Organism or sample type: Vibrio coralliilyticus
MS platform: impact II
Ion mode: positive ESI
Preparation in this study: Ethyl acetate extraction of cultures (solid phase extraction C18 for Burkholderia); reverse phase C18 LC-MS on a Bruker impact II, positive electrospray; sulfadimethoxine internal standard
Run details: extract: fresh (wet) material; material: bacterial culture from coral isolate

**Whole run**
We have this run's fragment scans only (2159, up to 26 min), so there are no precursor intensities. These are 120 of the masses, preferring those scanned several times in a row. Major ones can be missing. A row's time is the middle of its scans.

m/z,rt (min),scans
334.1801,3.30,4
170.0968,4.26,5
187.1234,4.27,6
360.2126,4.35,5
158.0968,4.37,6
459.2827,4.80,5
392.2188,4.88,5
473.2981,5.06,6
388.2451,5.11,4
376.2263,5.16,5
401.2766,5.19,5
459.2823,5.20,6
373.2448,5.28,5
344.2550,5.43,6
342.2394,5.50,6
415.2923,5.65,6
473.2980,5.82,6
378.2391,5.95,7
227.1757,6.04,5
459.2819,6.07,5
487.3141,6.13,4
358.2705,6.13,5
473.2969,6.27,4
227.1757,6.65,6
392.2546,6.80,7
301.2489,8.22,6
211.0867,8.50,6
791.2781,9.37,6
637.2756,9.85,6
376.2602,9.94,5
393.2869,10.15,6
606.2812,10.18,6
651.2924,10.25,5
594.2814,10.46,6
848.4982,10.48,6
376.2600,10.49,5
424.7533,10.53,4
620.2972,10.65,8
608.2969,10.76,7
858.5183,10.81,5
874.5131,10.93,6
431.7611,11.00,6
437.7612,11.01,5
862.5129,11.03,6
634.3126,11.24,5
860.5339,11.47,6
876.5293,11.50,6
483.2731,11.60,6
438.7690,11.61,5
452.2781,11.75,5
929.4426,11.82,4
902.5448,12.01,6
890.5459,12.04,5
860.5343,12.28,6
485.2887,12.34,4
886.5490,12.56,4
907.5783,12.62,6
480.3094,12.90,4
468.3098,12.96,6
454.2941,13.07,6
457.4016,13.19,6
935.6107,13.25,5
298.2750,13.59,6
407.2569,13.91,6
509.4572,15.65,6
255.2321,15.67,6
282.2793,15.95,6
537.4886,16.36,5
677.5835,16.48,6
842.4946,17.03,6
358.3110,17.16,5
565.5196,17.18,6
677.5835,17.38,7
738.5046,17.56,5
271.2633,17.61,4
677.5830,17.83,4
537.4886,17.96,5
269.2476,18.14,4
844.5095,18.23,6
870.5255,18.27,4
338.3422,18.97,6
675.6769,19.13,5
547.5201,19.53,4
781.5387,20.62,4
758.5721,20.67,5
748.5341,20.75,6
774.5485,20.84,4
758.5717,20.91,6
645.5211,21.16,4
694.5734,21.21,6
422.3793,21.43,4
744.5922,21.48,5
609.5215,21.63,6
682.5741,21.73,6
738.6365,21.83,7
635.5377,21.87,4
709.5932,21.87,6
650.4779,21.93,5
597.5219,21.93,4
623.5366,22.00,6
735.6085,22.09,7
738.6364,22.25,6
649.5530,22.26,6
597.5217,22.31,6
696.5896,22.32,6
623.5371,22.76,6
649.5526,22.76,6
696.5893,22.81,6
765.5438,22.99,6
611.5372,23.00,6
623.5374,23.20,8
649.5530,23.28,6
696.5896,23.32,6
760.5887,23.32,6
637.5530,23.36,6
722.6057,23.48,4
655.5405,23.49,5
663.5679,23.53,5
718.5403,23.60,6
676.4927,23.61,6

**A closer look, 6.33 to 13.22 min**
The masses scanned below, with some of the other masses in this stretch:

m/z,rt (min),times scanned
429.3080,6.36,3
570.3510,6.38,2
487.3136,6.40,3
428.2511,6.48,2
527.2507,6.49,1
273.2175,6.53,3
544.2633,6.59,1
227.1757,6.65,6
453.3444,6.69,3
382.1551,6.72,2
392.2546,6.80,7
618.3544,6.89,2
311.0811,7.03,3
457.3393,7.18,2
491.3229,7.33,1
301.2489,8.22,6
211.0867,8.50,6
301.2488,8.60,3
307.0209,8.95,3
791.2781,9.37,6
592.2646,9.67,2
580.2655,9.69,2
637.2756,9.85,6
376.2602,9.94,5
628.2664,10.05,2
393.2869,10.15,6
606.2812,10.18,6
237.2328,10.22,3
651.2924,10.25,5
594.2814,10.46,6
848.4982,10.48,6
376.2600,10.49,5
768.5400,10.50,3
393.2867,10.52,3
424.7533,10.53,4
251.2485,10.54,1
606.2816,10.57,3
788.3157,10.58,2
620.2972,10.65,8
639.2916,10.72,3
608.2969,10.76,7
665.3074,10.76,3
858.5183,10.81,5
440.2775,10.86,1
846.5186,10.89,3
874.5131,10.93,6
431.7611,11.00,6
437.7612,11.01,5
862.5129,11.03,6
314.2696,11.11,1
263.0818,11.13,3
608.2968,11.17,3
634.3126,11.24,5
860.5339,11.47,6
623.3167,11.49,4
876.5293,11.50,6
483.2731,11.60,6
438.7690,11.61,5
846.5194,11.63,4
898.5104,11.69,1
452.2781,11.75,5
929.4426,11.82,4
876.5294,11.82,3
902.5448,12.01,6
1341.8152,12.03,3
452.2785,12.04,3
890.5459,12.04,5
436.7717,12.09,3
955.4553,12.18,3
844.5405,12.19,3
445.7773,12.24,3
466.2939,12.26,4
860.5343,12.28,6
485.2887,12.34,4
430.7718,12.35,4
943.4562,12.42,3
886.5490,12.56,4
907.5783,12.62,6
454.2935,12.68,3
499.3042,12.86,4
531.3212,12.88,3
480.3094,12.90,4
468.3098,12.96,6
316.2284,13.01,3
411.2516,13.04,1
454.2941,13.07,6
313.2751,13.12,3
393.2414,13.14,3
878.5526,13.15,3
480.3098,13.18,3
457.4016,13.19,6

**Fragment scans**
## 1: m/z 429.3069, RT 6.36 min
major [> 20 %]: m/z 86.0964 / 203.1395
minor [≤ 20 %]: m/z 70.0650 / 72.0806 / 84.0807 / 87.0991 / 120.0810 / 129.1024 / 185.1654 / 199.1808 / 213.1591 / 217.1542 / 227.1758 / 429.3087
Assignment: C21H41N4O5+; most likely C21H40N4O5 as [M+H]+. No structure assigned. Confidence 0.94.
Peaks:
- m/z 70.0650 C4H8N+
- m/z 72.0806 C4H10N+
- m/z 86.0964 C5H12N+
- m/z 120.0810 C8H10N+
- m/z 185.1654 C10H21N2O+
- m/z 199.1808 C11H23N2O+
- m/z 203.1395 C9H19N2O3+
- m/z 213.1591 C11H21N2O2+
- m/z 217.1542 C10H21N2O3+
- m/z 227.1758 C12H23N2O2+
- m/z 429.3087 C21H41N4O5+ precursor

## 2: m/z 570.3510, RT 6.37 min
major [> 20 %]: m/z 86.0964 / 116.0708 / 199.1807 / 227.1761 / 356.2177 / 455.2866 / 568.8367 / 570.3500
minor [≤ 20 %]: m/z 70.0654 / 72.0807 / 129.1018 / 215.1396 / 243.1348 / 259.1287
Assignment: C27H48N5O8+; most likely C27H47N5O8 as [M+H]+. No structure assigned. Confidence 0.99. Likely class: Polypeptides.
Peaks:
- m/z 70.0654 C4H8N+
- m/z 72.0807 C4H10N+
- m/z 86.0964 C5H12N+
- m/z 116.0708 C5H10NO2+
- m/z 129.1018 C6H13N2O+
- m/z 199.1807 C11H23N2O+
- m/z 215.1396 C10H19N2O3+
- m/z 227.1761 C12H23N2O2+
- m/z 243.1348 C11H19N2O4+
- m/z 259.1287 C11H19N2O5+
- m/z 356.2177 C17H30N3O5+
- m/z 455.2866 C22H39N4O6+
- m/z 570.3500 C27H48N5O8+ precursor

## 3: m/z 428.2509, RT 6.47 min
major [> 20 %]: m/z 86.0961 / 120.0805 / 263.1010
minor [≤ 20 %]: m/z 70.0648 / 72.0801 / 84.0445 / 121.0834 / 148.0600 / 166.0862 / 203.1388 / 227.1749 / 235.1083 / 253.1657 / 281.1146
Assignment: Low-mass fragments fit 120.0805 C8H10N+, 86.0961 C5H12N+, 84.0445 C4H6NO+, 72.0801 C4H10N+, 70.0648 C4H8N+. Formula: undetermined. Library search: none.

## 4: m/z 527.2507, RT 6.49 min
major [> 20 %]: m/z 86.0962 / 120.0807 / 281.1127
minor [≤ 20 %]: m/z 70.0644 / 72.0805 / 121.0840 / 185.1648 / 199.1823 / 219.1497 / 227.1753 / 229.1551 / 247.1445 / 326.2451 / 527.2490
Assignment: C27H35N4O7+; most likely C27H34N4O7 as [M+H]+. No structure assigned. Confidence 0.90.
Peaks:
- m/z 70.0644 C4H8N+
- m/z 72.0805 C4H10N+
- m/z 86.0962 C5H12N+
- m/z 120.0807 C8H10N+
- m/z 185.1648 C10H21N2O+
- m/z 219.1497 C13H19N2O+
- m/z 227.1753 C12H23N2O2+
- m/z 229.1551 C11H21N2O3+
- m/z 247.1445 C14H19N2O2+
- m/z 281.1127 C13H17N2O5+
- m/z 527.2490 C27H35N4O7+ precursor

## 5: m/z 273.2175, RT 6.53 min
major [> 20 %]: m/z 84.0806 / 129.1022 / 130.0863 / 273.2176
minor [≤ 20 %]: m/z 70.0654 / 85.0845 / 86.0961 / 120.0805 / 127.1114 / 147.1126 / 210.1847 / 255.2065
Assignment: C14H29N2O3+; most likely C14H28N2O3 as [M+H]+. No structure assigned. Confidence 0.99. Likely class: Carboxylic acids and derivatives.
Peaks:
- m/z 84.0806 C5H10N+
- m/z 86.0961 C5H12N+
- m/z 120.0805 C8H10N+
- m/z 129.1022 C6H13N2O+
- m/z 130.0863 C6H12NO2+
- m/z 147.1126 C6H15N2O2+
- m/z 273.2176 C14H29N2O3+ precursor

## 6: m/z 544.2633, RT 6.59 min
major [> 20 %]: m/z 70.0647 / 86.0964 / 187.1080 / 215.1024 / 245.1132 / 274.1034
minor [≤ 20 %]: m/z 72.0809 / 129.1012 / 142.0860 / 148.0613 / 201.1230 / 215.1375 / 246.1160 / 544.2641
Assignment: Low-mass fragments fit 86.0964 C5H12N+, 72.0809 C4H10N+, 70.0647 C4H8N+. Formula: undetermined. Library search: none.

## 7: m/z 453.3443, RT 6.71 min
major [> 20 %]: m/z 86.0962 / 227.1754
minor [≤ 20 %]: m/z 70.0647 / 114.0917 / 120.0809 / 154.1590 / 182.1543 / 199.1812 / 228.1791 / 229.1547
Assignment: Composition C24H45N4O4+; not identified further. Confidence 0.99. Likely class: Carboxylic acids and derivatives.
Peaks:
- m/z 70.0647 C4H8N+
- m/z 86.0962 C5H12N+
- m/z 154.1590 C10H20N+
- m/z 182.1543 C11H20NO+
- m/z 199.1812 C11H23N2O+
- m/z 227.1754 C12H23N2O2+
- m/z 229.1547 C11H21N2O3+

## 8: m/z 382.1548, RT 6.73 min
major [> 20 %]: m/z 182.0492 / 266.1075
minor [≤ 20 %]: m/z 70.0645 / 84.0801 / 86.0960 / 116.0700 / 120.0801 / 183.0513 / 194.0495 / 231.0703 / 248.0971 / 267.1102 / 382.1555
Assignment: C16H24N5O4S+; most likely C16H23N5O4S as [M+H]+. No structure assigned. Confidence 0.93.
Possible structures for C16H23N5O4S [M+H]+ (probability):
- 0.20 CSc1nc(NCC=C(C)CO)c2ncn(C3CC(O)C(CO)O3)c2n1 (in silico)
- 0.80 something else
Peaks:
- m/z 70.0645 C4H8N+
- m/z 84.0801 C5H10N+
- m/z 86.0960 C5H12N+
- m/z 116.0700 C5H10NO2+
- m/z 120.0801 C8H10N+
- m/z 182.0492 C6H8N5S+
- m/z 231.0703 C11H11N4S+
- m/z 248.0971 C11H14N5S+
- m/z 266.1075 C11H16N5OS+
- m/z 382.1555 C16H24N5O4S+ precursor

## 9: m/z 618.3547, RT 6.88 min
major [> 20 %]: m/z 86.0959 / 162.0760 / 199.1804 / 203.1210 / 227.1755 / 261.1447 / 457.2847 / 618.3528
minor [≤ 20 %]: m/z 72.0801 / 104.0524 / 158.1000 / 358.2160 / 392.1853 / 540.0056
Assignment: Low-mass fragments fit 86.0959 C5H12N+, 72.0801 C4H10N+. Formula: undetermined. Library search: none.

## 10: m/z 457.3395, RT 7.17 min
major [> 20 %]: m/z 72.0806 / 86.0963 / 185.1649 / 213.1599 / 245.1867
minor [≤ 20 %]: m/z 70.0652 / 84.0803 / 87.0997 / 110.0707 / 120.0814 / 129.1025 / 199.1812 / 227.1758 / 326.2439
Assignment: C23H45N4O5+; most likely C23H44N4O5 as [M+H]+. No structure assigned. Confidence 0.99.
Peaks:
- m/z 70.0652 C4H8N+
- m/z 72.0806 C4H10N+
- m/z 84.0803 C5H10N+
- m/z 86.0963 C5H12N+
- m/z 110.0707 C5H8N3+
- m/z 120.0814 C8H10N+
- m/z 129.1025 C6H13N2O+
- m/z 185.1649 C10H21N2O+
- m/z 199.1812 C11H23N2O+
- m/z 213.1599 C11H21N2O2+
- m/z 227.1758 C12H23N2O2+
- m/z 245.1867 C12H25N2O3+
- m/z 326.2439 C17H32N3O3+

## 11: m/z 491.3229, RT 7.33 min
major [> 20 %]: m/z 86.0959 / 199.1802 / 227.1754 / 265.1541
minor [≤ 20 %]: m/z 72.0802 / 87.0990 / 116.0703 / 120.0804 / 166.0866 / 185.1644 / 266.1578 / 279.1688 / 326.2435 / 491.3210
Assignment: C26H43N4O5+; most likely C26H42N4O5 as [M+H]+. No structure assigned. Confidence 1.00. Likely class: Polypeptides.
Possible structures for C26H42N4O5 [M+H]+ (probability):
- 0.13 CC(C)CC(N)C(=O)NC(CC(C)C)C(=O)NC(C(=O)NC(Cc1ccccc1)C(=O)O)C(C)C
- 0.03 CCC(C)C(NC(=O)C(N)CC(C)C)C(=O)NC(C(=O)NC(Cc1ccccc1)C(=O)O)C(C)C (in silico)
- 0.84 something else
Peaks:
- m/z 72.0802 C4H10N+
- m/z 86.0959 C5H12N+
- m/z 120.0804 C8H10N+
- m/z 166.0866 C9H12NO2+
- m/z 185.1644 C10H21N2O+
- m/z 199.1802 C11H23N2O+
- m/z 227.1754 C12H23N2O2+
- m/z 265.1541 C14H21N2O3+
- m/z 326.2435 C17H32N3O3+
- m/z 491.3210 C26H43N4O5+ precursor

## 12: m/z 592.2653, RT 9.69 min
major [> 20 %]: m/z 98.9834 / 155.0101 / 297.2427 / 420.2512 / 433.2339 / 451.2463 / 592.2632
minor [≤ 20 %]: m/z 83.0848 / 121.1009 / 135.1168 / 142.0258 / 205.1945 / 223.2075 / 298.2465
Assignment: Mass differences fit C2H8NO4P to 451.2463. Low-mass fragments fit 135.1168 C10H15+, 121.1009 C9H13+, 83.0848 C6H11+. Formula: undetermined. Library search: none.

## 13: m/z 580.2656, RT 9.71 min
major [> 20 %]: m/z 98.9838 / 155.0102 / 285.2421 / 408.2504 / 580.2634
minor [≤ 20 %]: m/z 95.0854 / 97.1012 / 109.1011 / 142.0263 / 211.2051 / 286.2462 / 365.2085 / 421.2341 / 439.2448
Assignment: C22H48NO12P2+; most likely C22H47NO12P2 as [M+H]+. No structure assigned. Confidence 0.93.
Possible structures for C22H47NO12P2 [M+H]+ (probability):
- 0.17 CCCCCCCCCCCCCC(=O)OCC(O)COP(=O)(O)OCC(O)COP(=O)(O)OCCN (in silico)
- 0.06 CCCCCCCCCCCCCC(=O)OC(COP(=O)(O)OCCN)COP(=O)(O)OCC(O)CO (in silico)
- 0.77 something else
Peaks:
- m/z 95.0854 C7H11+
- m/z 97.1012 C7H13+
- m/z 98.9838 H4O4P+
- m/z 109.1011 C8H13+
- m/z 142.0263 C2H9NO4P+
- m/z 155.0102 C3H8O5P+
- m/z 211.2051 C14H27O+
- m/z 285.2421 C17H33O3+
- m/z 365.2085 C17H34O6P+
- m/z 408.2504 C19H39NO6P+
- m/z 421.2341 C20H38O7P+
- m/z 439.2448 C20H40O8P+
- m/z 580.2634 C22H48NO12P2+ precursor

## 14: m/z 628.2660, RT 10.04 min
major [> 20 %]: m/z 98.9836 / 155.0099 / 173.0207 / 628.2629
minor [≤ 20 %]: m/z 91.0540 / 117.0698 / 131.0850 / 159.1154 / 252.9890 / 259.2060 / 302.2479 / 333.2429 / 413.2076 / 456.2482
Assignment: Low-mass fragments fit 131.0850 C10H11+, 117.0698 C9H9+, 91.0540 C7H7+. Formula: undetermined. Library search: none.

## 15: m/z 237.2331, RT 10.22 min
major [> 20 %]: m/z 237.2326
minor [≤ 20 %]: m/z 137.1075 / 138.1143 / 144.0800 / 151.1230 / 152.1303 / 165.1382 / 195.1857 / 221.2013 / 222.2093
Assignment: Composition C15H29N2+; not identified further. Confidence 0.99.
Peaks:
- m/z 137.1075 C8H13N2+
- m/z 151.1230 C9H15N2+ (C6H14 lost)
- m/z 165.1382 C10H17N2+ (C5H12 lost)
- m/z 195.1857 C12H23N2+ (C3H6 lost)
- m/z 221.2013 C14H25N2+ (CH4 lost)
- m/z 237.2326 C15H29N2+ precursor

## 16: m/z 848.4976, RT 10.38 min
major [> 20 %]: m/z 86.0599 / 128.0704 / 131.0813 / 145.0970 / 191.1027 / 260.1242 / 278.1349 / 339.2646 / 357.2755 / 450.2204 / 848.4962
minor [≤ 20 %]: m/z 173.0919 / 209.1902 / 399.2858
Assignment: C38H70N7O14+; most likely C38H69N7O14 as [M+H]+. No structure assigned. Confidence 0.90.
Possible structures for C38H69N7O14 [M+H]+ (probability):
- 0.20 CCCCCCCCCCCC(O)CC(=O)NC(CCCN(O)C(C)=O)C(=O)NC(CCCN(O)C(C)=O)C(=O)NC(CO)C(=O)NC(CCCN(O)C(C)=O)C(=O)O (in silico)
- 0.80 something else
Peaks:
- m/z 86.0599 C4H8NO+
- m/z 128.0704 C6H10NO2+
- m/z 131.0813 C5H11N2O2+
- m/z 145.0970 C6H13N2O2+
- m/z 173.0919 C7H13N2O3+
- m/z 209.1902 C14H25O+
- m/z 339.2646 C19H35N2O3+
- m/z 848.4962 C38H70N7O14+ precursor

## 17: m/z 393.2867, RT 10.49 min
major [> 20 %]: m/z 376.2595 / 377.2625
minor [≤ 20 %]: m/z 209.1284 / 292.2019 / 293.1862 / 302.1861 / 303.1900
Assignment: Composition C21H37N4O3+; not identified further. Confidence 0.97. Likely class: Benzene and substituted derivatives.
Peaks:
- m/z 209.1284 C11H17N2O2+
- m/z 292.2019 C16H26N3O2+
- m/z 293.1862 C16H25N2O3+
- m/z 302.1861 C19H26O3+•
- m/z 376.2595 C21H34N3O3+ (NH3 lost)

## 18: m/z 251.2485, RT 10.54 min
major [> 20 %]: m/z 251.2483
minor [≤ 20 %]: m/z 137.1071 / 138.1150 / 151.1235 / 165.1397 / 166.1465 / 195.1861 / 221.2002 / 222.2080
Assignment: C16H31N2+; most likely C16H30N2 as [M+H]+. No structure assigned. Confidence 0.79.
Peaks:
- m/z 137.1071 C8H13N2+
- m/z 151.1235 C9H15N2+
- m/z 195.1861 C12H23N2+ (C4H8 lost)
- m/z 221.2002 C14H25N2+ (C2H6 lost)
- m/z 251.2483 C16H31N2+ precursor

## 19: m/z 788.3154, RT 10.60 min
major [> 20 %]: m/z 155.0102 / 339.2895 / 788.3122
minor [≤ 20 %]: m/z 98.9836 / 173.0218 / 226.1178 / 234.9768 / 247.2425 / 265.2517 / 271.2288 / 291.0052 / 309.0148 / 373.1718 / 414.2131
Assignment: Formula: undetermined. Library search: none.

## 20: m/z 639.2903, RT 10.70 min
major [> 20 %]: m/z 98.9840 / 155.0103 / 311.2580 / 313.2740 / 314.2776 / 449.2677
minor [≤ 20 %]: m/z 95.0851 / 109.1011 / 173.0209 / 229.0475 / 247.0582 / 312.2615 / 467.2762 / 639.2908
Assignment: Low-mass fragments fit 109.1011 C8H13+, 95.0851 C7H11+. Formula: undetermined. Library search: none.

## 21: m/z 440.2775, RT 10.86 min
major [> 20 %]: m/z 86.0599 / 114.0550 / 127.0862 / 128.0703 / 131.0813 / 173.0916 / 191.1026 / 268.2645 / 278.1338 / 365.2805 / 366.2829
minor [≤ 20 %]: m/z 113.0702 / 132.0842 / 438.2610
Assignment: Low-mass fragments fit 173.0916 C7H13N2O3+, 131.0813 C5H11N2O2+, 114.0550 C5H8NO2+, 113.0702 C5H9N2O+, 86.0599 C4H8NO+. Formula: undetermined. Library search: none.

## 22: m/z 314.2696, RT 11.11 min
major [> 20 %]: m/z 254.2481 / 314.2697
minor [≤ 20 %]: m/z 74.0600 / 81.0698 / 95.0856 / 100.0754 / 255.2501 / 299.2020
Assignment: Composition C18H36NO3+; not identified further. Confidence 0.98.
Peaks:
- m/z 74.0600 C3H8NO+
- m/z 81.0698 C6H9+
- m/z 95.0856 C7H11+
- m/z 100.0754 C5H10NO+
- m/z 254.2481 C16H32NO+ (C2H4O2 lost)
- m/z 314.2697 C18H36NO3+ precursor

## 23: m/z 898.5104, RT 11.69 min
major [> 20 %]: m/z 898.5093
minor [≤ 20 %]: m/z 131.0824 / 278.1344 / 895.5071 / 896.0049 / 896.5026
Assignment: Tentative composition C40H73N7NaO14+. This ion alone may not settle the call.

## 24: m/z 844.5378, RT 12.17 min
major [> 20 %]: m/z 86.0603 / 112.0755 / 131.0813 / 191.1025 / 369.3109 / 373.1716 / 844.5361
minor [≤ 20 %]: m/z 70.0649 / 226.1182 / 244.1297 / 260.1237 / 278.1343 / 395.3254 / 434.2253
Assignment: Low-mass fragments fit 131.0813 C5H11N2O2+, 86.0603 C4H8NO+, 70.0649 C4H8N+. Formula: undetermined. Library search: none.

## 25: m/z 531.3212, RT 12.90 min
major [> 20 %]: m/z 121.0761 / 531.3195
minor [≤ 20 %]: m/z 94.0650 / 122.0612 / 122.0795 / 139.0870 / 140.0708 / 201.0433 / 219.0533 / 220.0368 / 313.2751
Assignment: Low-mass fragments fit 140.0708 C7H10NO2+, 139.0870 C7H11N2O+, 121.0761 C7H9N2+, 94.0650 C6H8N+. Formula: undetermined. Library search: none.

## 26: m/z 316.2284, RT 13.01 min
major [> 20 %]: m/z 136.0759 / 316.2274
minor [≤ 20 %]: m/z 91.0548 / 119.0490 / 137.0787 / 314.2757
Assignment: Composition C20H30NO2+; not identified further. A better scan would help confirm this. Confidence 0.93.
Peaks:
- m/z 91.0548 C7H7+
- m/z 119.0490 C8H7O+
- m/z 136.0759 C8H10NO+
- m/z 316.2274 C20H30NO2+ precursor

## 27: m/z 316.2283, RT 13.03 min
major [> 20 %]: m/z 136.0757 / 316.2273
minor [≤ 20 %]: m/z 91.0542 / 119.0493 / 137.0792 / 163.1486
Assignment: Composition C20H30NO2+; not identified further. A better scan would help confirm this. Confidence 0.94.
Peaks:
- m/z 91.0542 C7H7+
- m/z 119.0493 C8H7O+
- m/z 136.0757 C8H10NO+
- m/z 316.2273 C20H30NO2+ precursor

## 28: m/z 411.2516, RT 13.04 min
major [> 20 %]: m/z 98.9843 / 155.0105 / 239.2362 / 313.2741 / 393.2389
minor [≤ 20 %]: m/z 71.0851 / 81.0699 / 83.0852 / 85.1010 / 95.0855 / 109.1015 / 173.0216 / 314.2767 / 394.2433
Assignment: Likely the lipid LPA 16:0 (C19H39O7P, [M+H]+). Confidence 0.78.
Peaks:
- m/z 71.0851 C5H11+
- m/z 81.0699 C6H9+
- m/z 83.0852 C6H11+
- m/z 85.1010 C6H13+
- m/z 95.0855 C7H11+
- m/z 98.9843 H4O4P+
- m/z 109.1015 C8H13+
- m/z 155.0105 C3H8O5P+
- m/z 173.0216 C3H10O6P+
- m/z 239.2362 C16H31O+
- m/z 313.2741 C19H37O3+ (H3PO4 lost)
- m/z 393.2389 C19H38O6P+ (H2O lost)

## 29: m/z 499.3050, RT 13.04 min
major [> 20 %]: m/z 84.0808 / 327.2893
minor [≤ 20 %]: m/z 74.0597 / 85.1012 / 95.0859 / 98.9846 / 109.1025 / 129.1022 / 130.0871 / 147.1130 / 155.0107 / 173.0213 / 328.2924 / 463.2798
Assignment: Low-mass fragments fit 130.0871 C6H12NO2+, 95.0859 C7H11+, 85.1012 C6H13+, 84.0808 C5H10N+, 74.0597 C3H8NO+. Formula: undetermined. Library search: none.

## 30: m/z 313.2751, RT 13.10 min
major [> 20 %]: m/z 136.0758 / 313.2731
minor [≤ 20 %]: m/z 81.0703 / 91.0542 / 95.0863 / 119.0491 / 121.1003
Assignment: Tentative composition C19H37O3+. The call may need more than this one scan. Much of the strong signal is not assigned to this ion.

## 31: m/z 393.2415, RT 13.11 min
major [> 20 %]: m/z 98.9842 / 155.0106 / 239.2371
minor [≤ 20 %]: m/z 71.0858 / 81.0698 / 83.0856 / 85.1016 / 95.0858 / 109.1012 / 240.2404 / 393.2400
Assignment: Tentative composition C19H38O6P+. Confidence 0.86.
Possible structures for C19H37O6P [M+H]+ (probability):
- 0.44 CPA(16:0/0:0), CCCCCCCCCCCCCCCC(=O)OCC1COP(=O)(O)O1
- 0.56 something else
Peaks:
- m/z 81.0698 C6H9+
- m/z 83.0856 C6H11+
- m/z 85.1016 C6H13+
- m/z 95.0858 C7H11+
- m/z 98.9842 H4O4P+
- m/z 109.1012 C8H13+
- m/z 155.0106 C3H8O5P+
- m/z 239.2371 C16H31O+
- m/z 393.2400 C19H38O6P+ precursor

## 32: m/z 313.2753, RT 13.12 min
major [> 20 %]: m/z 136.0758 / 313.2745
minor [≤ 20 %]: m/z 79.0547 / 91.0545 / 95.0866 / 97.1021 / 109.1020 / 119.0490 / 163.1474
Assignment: Low-mass fragments fit 91.0545 C7H7+. Formula: undetermined. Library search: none.

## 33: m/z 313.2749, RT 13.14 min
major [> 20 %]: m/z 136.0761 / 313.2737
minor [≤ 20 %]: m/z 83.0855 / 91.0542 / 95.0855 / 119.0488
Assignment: Low-mass fragments fit 95.0855 C7H11+, 91.0542 C7H7+. Formula: undetermined. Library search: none.

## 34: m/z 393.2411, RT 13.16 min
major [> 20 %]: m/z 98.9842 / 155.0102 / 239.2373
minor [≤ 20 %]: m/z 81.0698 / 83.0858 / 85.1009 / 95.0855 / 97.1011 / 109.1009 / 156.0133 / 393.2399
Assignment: Tentative composition C19H38O6P+. Confidence 0.86.
Possible structures for C19H37O6P [M+H]+ (probability):
- 0.44 CPA(16:0/0:0), CCCCCCCCCCCCCCCC(=O)OCC1COP(=O)(O)O1
- 0.56 something else
Peaks:
- m/z 81.0698 C6H9+
- m/z 83.0858 C6H11+
- m/z 85.1009 C6H13+
- m/z 95.0855 C7H11+
- m/z 98.9842 H4O4P+
- m/z 109.1009 C8H13+
- m/z 155.0102 C3H8O5P+
- m/z 239.2373 C16H31O+
- m/z 393.2399 C19H38O6P+ precursor

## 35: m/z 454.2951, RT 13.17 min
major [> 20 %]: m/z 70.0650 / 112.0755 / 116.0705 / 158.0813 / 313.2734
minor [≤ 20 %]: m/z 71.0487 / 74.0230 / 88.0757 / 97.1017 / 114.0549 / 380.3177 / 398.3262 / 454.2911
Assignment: Candidate ion formulas, none certain: C28H40NO4+ 0.78; C21H45NO7P+ 0.10. Top candidate: [M+H]+ of C28H39NO4. Assuming C28H40NO4+: assigned ions: 158.0813 C7H12NO3+, 116.0705 C5H10NO2+, 114.0549 C5H8NO2+, 112.0755 C6H10NO+, 97.1017 C7H13+, 88.0757 C4H10NO+, 74.0230 C2H4NO2+, 71.0487 C4H7O+, 70.0650 C4H8N+. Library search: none.

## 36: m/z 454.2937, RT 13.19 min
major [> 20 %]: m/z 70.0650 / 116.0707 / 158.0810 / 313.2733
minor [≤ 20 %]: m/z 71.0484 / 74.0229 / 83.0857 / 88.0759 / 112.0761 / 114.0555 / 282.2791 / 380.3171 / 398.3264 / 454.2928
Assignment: Tentative composition C21H45NO7P+. The call may need more than this one scan. Confidence 0.72.
Possible structures for C21H44NO7P [M+H]+ (probability):
- 0.21 CCC(C)CCCCCCCCCCC(=O)OCC(O)COP(=O)(O)OCCNC
- 0.08 CCCCCCCCCCCCCCC(=O)OCC(O)COP(=O)(O)OCCNC (in silico)
- 0.71 something else
Peaks:
- m/z 70.0650 C4H8N+
- m/z 71.0484 C4H7O+
- m/z 74.0229 C2H4NO2+
- m/z 83.0857 C6H11+
- m/z 88.0759 C4H10NO+
- m/z 112.0761 C6H10NO+
- m/z 114.0555 C5H8NO2+
- m/z 116.0707 C5H10NO2+
- m/z 158.0810 C7H12NO3+
- m/z 282.2791 C18H36NO+
- m/z 313.2733 C19H37O3+
- m/z 454.2928 C21H45NO7P+ precursor

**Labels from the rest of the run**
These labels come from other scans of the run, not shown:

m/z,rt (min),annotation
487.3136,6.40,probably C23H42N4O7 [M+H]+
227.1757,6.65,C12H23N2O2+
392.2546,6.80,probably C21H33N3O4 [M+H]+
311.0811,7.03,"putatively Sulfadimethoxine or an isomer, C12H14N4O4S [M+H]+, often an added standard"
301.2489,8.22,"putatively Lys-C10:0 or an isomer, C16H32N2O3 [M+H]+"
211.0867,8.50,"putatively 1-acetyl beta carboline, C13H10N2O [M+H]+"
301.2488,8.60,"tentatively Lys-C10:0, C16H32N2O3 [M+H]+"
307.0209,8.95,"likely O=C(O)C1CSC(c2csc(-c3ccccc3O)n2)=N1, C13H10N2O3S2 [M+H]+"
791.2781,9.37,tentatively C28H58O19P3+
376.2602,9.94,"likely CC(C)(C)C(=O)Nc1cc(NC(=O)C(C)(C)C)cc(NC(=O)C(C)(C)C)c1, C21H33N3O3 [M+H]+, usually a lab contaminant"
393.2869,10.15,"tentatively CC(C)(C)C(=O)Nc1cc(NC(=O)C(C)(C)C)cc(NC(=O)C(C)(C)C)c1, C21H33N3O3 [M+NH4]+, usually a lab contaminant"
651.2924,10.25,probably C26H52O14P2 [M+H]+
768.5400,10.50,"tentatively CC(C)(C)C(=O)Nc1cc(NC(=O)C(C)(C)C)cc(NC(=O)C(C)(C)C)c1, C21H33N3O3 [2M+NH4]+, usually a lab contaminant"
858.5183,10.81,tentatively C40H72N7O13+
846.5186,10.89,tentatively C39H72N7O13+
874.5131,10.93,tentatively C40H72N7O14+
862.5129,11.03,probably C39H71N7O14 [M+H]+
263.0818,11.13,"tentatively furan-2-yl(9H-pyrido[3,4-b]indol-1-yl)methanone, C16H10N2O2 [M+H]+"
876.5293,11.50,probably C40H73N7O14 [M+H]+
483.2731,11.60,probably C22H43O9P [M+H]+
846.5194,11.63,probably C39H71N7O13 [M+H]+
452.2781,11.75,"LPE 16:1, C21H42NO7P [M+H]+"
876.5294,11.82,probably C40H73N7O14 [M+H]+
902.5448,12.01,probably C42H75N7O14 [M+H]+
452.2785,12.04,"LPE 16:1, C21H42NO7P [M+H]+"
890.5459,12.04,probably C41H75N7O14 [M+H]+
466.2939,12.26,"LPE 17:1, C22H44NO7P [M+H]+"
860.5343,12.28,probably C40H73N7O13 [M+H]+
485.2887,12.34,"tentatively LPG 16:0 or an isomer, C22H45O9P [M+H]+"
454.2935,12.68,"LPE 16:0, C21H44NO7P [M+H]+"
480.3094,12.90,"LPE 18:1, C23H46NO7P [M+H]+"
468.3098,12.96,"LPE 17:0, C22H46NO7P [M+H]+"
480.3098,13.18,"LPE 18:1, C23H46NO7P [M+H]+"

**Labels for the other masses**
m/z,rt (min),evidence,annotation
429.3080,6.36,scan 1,probably C21H40N4O5 [M+H]+
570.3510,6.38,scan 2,probably C27H47N5O8 [M+H]+
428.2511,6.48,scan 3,unlabelled
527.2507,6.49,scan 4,probably C27H34N4O7 [M+H]+
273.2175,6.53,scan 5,probably C14H28N2O3 [M+H]+
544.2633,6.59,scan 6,unlabelled
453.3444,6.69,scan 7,C24H45N4O4+
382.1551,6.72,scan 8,probably C16H23N5O4S [M+H]+
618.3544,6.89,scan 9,unlabelled
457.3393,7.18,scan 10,probably C23H44N4O5 [M+H]+
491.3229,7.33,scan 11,probably C26H42N4O5 [M+H]+
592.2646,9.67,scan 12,unlabelled
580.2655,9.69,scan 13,probably C22H47NO12P2 [M+H]+
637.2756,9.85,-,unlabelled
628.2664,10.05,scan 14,unlabelled
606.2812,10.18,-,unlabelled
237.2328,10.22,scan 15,C15H29N2+
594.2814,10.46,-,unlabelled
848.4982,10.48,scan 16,probably C38H69N7O14 [M+H]+
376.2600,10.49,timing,"probably [M+H]+ of the molecule that gives 768.5400 (C21H33N3O3), usually a lab contaminant"
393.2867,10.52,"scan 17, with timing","probably [M+NH4]+ of the molecule that gives 768.5400 (C21H33N3O3), usually a lab contaminant"
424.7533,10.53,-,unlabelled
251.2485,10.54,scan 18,probably C16H30N2 [M+H]+
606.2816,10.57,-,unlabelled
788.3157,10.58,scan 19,unlabelled
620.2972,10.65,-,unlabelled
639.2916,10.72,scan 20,unlabelled
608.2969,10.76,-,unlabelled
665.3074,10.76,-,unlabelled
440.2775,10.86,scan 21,unlabelled
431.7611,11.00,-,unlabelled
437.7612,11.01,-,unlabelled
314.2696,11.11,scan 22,C18H36NO3+
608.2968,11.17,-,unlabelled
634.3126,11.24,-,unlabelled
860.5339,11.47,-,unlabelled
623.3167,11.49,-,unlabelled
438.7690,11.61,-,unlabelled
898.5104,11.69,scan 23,tentatively C40H73N7NaO14+
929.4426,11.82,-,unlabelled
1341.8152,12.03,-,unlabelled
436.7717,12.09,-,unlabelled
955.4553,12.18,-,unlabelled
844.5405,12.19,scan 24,unlabelled
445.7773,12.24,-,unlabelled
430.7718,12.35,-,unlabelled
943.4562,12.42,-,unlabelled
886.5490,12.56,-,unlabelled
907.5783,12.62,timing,probably [2M+H]+ of the molecule that gives 454.2935 (LPE 16:0)
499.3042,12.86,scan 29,unlabelled
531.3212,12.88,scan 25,unlabelled
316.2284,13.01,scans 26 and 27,probably C20H30NO2+
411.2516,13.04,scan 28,"likely LPA 16:0, C19H39O7P [M+H]+"
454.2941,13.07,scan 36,tentatively C21H45NO7P+
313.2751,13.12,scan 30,tentatively C19H37O3+ (the spectrum may be mixed)
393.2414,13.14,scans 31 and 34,tentatively C19H38O6P+
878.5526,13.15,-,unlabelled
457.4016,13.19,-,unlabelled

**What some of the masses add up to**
- At 10.50 min, 3 masses probably come from one molecule, tentatively CC(C)(C)C(=O)Nc1cc(NC(=O)C(C)(C)C)cc(NC(=O)C(C)(C)C)c1 (C21H33N3O3), usually a lab contaminant: 768.5400 [2M+NH4]+, 376.2600 [M+H]+ and 393.2867 [M+NH4]+.
- At 12.68 min, 2 masses probably come from one molecule, LPE 16:0 (C21H44NO7P): 454.2935 [M+H]+ and 907.5783 [2M+H]+.